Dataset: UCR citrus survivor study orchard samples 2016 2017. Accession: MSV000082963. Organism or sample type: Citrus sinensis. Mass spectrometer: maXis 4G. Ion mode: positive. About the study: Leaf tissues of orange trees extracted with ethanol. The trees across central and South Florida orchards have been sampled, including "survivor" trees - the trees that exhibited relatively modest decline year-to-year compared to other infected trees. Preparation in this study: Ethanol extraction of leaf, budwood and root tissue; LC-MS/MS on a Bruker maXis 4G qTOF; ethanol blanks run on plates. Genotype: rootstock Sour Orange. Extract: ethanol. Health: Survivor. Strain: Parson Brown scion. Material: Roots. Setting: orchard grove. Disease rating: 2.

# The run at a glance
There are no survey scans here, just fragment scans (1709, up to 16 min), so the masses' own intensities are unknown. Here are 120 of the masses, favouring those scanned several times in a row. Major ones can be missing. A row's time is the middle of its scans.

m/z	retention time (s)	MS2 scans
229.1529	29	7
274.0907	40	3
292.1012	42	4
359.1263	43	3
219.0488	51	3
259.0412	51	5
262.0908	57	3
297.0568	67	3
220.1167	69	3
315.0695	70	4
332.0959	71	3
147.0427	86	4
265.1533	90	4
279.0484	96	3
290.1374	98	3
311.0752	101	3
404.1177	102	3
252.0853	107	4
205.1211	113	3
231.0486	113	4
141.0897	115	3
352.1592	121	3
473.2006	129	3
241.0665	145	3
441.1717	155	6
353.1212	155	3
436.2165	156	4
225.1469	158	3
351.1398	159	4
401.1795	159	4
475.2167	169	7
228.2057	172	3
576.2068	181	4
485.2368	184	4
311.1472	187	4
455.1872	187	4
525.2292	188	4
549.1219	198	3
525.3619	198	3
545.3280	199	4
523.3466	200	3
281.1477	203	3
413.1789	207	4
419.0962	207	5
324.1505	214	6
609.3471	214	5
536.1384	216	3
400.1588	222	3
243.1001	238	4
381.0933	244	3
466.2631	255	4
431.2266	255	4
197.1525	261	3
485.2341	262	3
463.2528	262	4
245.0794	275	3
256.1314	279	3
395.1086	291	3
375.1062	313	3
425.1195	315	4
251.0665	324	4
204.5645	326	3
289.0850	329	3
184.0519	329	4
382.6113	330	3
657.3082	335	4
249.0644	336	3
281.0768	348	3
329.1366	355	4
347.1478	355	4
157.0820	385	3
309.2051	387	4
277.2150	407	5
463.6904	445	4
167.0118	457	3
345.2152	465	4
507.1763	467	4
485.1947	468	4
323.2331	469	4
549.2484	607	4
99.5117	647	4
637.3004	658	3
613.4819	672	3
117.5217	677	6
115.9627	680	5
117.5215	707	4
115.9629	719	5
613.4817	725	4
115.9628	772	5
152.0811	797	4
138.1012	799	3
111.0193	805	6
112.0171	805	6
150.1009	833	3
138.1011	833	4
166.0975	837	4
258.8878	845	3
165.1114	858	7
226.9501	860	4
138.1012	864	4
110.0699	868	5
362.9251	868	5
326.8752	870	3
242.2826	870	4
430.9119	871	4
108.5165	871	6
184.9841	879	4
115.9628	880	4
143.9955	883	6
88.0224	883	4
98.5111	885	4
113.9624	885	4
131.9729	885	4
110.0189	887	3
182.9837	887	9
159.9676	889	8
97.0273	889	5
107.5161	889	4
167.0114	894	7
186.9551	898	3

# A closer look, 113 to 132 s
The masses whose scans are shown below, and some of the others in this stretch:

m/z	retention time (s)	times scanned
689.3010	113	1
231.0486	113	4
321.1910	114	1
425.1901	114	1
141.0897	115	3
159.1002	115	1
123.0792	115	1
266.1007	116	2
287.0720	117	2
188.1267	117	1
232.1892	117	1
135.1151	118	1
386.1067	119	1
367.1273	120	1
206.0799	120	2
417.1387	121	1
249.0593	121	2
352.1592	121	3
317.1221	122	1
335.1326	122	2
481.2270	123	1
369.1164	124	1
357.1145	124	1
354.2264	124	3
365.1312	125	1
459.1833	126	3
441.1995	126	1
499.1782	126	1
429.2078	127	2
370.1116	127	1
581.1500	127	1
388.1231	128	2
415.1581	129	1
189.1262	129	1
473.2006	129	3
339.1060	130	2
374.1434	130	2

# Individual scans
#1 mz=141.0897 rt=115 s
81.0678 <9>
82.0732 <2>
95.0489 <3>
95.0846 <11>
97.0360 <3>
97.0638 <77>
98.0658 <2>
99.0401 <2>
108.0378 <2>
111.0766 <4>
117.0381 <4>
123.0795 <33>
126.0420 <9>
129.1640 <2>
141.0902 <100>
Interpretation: Composition C8H13O2+; not identified further. A better scan would help confirm this. Confidence 0.94.
Annotated peaks:
m/z 95.0846 C7H11+ (loss of CH2O2)
m/z 97.0638 C6H9O+ (loss of C2H4O)
m/z 123.0795 C8H11O+ (loss of H2O)
m/z 141.0902 C8H13O2+ precursor

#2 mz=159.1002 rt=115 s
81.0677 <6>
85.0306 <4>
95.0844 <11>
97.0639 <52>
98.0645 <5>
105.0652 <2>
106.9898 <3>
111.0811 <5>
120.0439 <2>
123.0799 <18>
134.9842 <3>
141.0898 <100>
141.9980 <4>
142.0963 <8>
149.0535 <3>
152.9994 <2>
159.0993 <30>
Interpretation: Ion formula probably C8H15O3+. This ion alone may not settle the call. Confidence 0.87.
Annotated peaks:
m/z 95.0844 C7H11+ (loss of CH2O2 + H2O)
m/z 97.0639 C6H9O+ (loss of C2H6O2)
m/z 123.0799 C8H11O+ (loss of 2 H2O)
m/z 141.0898 C8H13O2+ (loss of H2O)
m/z 159.0993 C8H15O3+ precursor

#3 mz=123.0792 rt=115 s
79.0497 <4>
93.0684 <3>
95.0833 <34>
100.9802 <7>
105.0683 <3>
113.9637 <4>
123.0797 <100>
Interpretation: Ion formula probably C8H11O+. This ion alone may not settle the call.

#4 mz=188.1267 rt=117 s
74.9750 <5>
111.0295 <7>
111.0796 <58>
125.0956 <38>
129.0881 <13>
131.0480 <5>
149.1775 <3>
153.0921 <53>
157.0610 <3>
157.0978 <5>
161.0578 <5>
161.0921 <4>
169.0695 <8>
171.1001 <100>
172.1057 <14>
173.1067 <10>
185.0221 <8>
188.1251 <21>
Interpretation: Ion formula probably C9H18NO3+. This ion alone may not settle the call. Confidence 0.87.
Annotated peaks:
m/z 111.0796 C7H11O+ (loss of C2H7NO2)
m/z 125.0956 C8H13O+ (loss of CH5NO2)
m/z 171.1001 C9H15O3+ (loss of NH3)
m/z 188.1251 C9H18NO3+ precursor

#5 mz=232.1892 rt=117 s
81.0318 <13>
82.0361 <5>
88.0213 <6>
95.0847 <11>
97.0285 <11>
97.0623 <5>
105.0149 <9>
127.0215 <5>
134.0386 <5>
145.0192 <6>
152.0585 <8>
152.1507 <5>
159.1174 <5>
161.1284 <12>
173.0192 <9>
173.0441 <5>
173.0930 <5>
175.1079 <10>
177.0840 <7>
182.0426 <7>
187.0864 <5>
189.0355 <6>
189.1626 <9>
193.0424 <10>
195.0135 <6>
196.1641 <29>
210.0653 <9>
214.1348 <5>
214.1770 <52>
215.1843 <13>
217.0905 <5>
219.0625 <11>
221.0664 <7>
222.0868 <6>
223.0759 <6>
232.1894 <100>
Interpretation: Ion formula probably C12H26NO3+.

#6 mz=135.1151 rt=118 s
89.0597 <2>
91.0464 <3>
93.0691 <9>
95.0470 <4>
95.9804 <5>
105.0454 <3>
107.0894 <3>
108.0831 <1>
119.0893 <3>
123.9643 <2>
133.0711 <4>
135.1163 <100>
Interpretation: Precursor loses C3H6 to 93.0691. By mass alone: 93.0691 C7H9+.

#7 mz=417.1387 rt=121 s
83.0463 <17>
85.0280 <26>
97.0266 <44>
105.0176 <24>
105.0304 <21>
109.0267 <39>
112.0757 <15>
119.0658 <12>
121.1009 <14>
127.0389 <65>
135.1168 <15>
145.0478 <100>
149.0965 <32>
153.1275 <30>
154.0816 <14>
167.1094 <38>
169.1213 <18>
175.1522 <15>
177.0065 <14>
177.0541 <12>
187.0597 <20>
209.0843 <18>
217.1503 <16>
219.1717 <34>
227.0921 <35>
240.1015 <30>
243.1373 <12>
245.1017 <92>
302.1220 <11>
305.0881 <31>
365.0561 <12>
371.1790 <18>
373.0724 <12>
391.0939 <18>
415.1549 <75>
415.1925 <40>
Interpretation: By mass alone: 169.1213 C10H17O2+, 105.0176 C3H5O4+, 85.0280 C4H5O2+.

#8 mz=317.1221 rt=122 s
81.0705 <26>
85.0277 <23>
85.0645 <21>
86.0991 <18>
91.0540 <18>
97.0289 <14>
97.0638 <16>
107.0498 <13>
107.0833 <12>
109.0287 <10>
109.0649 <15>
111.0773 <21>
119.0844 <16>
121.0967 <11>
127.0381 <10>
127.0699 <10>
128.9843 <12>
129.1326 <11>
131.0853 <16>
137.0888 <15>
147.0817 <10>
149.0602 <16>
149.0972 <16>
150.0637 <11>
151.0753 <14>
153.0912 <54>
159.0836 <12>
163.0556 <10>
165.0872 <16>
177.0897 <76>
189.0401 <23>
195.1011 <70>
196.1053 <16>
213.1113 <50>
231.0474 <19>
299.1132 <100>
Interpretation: Ion formula probably C14H21O8+.

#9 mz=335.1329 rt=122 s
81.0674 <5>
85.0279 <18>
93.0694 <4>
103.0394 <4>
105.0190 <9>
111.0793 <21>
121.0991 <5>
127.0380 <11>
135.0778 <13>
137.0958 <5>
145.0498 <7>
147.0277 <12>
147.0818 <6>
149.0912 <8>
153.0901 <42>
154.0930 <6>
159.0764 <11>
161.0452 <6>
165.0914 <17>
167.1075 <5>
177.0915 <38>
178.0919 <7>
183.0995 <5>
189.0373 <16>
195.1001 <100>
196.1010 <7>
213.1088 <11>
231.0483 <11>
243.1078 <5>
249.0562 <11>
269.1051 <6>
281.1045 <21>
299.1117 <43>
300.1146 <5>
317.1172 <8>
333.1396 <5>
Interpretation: Precursor loses 2 H2O to 299.1117. By mass alone: 153.0901 C9H13O2+, 149.0912 C5H13N2O3+, 147.0277 C5H7O5+, 145.0498 C7H5N4+, 127.0380 C6H7O3+, 111.0793 C7H11O+, 85.0279 C4H5O2+. Ranked ion formulas (unconfirmed): C15H19N4O5+, score 0.12.

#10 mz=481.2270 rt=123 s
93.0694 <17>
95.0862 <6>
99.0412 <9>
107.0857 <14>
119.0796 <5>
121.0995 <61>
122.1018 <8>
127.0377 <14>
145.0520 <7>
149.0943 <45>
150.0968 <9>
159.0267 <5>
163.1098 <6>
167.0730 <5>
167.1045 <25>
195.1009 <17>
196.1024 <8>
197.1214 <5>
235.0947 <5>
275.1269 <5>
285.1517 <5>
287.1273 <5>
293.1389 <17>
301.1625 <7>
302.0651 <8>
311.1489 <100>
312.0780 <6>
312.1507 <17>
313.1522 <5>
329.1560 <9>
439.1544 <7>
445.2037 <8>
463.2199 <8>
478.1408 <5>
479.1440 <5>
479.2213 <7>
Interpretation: Composition C21H37O12+; not identified further. Confidence 0.94.
Annotated peaks:
m/z 93.0694 C7H9+
m/z 121.0995 C9H13+
m/z 127.0377 C6H7O3+
m/z 149.0943 C10H13O+
m/z 159.0267 C6H7O5+
m/z 163.1098 C11H15O+
m/z 167.1045 C10H15O2+
m/z 195.1009 C11H15O3+
m/z 235.0947 C13H15O4+
m/z 285.1517 C11H25O8+
m/z 301.1625 C15H25O6+
m/z 329.1560 C16H25O7+
m/z 445.2037 C21H33O10+ (loss of 2 H2O)

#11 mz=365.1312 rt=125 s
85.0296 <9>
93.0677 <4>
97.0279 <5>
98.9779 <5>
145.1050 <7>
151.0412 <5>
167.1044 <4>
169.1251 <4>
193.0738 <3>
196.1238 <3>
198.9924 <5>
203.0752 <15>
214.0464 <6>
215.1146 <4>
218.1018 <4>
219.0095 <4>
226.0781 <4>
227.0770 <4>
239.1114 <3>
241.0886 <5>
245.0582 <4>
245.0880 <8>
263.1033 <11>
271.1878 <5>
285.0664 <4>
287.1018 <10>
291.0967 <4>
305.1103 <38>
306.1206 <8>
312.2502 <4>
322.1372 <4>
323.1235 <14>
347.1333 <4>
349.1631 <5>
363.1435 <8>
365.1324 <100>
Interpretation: Precursor loses C2H4O2 to 305.1103. By mass alone: 97.0279 C5H5O2+.

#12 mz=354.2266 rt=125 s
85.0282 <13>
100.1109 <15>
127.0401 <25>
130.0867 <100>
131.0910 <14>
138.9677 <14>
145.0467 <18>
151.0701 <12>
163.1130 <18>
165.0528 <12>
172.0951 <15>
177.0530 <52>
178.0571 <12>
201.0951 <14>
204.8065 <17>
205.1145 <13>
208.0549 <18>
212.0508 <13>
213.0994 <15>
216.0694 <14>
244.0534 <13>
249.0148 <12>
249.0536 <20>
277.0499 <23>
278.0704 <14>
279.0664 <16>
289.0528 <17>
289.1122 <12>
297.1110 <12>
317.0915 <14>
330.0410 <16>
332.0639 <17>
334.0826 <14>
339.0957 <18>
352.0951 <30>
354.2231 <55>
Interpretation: By mass alone: 100.1109 C6H14N+, 85.0282 C4H5O2+.

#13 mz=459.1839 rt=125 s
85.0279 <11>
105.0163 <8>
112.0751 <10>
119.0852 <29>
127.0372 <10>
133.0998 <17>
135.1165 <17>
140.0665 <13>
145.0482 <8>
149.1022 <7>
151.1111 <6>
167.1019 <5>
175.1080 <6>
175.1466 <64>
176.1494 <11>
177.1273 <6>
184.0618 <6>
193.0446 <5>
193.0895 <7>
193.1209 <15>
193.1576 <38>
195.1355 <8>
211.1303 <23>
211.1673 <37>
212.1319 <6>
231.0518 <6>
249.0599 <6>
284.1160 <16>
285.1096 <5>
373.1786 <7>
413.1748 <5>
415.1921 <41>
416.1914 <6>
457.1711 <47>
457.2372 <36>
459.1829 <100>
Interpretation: Precursor loses CO2 to 415.1921. By mass alone: 151.1111 C10H15O+, 135.1165 C10H15+, 133.0998 C10H13+, 119.0852 C9H11+, 112.0751 C6H10NO+, 85.0279 C4H5O2+.

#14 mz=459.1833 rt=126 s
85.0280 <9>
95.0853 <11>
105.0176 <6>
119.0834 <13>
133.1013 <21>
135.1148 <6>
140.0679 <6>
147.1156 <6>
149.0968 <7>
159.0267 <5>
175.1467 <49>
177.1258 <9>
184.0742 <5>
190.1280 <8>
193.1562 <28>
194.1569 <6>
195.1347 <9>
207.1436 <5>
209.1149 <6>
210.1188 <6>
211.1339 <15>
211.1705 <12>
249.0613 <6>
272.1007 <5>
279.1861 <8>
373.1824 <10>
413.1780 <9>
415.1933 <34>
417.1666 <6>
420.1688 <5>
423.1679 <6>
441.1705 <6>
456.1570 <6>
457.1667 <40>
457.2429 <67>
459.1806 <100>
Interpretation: Precursor loses CO2 to 415.1933, CH2O2 to 413.1780, C3H2O3 to 373.1824. By mass alone: 147.1156 C11H15+, 105.0176 C3H5O4+, 95.0853 C7H11+, 85.0280 C4H5O2+.

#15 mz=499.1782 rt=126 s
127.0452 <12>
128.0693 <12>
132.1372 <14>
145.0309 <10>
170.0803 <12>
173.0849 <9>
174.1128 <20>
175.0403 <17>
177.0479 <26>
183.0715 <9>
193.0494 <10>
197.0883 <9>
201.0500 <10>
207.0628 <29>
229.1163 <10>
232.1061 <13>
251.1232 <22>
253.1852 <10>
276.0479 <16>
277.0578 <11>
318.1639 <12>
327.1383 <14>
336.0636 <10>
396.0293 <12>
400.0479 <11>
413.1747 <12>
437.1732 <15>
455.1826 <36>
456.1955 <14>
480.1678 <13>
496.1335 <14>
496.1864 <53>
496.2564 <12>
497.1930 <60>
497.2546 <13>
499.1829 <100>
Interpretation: By mass alone: 170.0803 C8H12NO3+, 132.1372 C7H18NO+.

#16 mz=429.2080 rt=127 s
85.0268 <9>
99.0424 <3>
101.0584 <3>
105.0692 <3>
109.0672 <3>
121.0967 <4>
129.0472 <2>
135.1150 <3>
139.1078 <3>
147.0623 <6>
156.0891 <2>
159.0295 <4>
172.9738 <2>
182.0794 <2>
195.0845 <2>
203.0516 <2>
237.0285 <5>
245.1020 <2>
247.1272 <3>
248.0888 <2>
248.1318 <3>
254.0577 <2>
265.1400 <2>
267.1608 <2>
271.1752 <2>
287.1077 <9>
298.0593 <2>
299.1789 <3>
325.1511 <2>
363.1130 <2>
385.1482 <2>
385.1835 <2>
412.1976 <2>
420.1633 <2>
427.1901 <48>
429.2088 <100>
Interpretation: By mass alone: 121.0967 C4H13N2O2+, 105.0692 C8H9+.

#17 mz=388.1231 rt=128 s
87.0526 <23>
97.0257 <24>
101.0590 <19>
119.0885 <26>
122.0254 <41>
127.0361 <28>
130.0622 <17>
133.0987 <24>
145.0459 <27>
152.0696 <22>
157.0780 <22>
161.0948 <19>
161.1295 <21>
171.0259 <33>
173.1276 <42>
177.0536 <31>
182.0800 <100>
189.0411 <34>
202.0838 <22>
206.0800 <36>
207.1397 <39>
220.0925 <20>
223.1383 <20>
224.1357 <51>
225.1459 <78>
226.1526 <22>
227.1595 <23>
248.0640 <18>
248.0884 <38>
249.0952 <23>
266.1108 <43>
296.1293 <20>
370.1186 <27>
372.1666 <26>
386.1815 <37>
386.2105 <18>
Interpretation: Ion formula probably C16H22NO10+. A better scan would help confirm this.

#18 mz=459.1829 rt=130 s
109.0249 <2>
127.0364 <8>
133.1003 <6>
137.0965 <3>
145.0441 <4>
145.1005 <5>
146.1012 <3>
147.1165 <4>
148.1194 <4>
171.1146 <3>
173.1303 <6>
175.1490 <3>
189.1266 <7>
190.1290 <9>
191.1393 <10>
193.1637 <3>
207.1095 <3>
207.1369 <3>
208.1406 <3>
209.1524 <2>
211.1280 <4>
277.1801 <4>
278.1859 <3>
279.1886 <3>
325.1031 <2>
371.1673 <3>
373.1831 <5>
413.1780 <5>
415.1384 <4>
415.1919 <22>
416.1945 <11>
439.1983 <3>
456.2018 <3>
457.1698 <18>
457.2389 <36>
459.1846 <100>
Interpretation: Precursor loses CO2 to 415.1919, CH2O2 to 413.1780, C3H2O3 to 373.1831. By mass alone: 173.1303 C13H17+, 145.1005 C11H13+, 133.1003 C10H13+.

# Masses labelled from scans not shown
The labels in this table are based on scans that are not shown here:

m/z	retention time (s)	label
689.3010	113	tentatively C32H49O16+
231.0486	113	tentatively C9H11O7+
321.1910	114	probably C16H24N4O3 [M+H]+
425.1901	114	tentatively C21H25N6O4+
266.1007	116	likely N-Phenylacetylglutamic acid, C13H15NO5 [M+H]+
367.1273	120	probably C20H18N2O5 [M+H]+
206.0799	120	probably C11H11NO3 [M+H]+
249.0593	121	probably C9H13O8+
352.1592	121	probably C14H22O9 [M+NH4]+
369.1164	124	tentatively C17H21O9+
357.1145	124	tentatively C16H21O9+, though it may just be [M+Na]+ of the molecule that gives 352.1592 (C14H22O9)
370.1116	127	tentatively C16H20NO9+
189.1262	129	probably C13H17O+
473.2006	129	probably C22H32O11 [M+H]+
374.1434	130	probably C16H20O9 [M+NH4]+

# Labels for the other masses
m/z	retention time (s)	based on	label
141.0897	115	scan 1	probably C8H13O2+
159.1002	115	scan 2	tentatively C8H15O3+
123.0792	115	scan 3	tentatively C8H11O+
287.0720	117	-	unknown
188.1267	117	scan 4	tentatively C9H18NO3+
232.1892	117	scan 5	tentatively C12H26NO3+
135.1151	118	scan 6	unknown
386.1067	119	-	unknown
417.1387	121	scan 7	unknown
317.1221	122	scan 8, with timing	probably [M+H-H2O]+ of the molecule that gives 352.1592 (C14H22O9)
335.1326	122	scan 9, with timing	probably [M+H]+ of the molecule that gives 352.1592 (C14H22O9)
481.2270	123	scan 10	C21H37O12+
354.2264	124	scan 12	unknown
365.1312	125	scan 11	unknown
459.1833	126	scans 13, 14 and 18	unknown
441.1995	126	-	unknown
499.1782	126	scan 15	unknown
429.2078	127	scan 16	unknown
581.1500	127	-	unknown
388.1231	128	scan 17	tentatively C16H22NO10+
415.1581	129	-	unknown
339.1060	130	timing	probably [M+H-H2O]+ of the molecule that gives 374.1434 (C16H20O9)

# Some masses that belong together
- At 121 s, 3 masses probably come from one molecule, C14H22O9: 352.1592 [M+NH4]+, 335.1326 [M+H]+ and 317.1221 [M+H-H2O]+.
- At 130 s, 2 masses probably come from one molecule, C16H20O9: 374.1434 [M+NH4]+ and 339.1060 [M+H-H2O]+.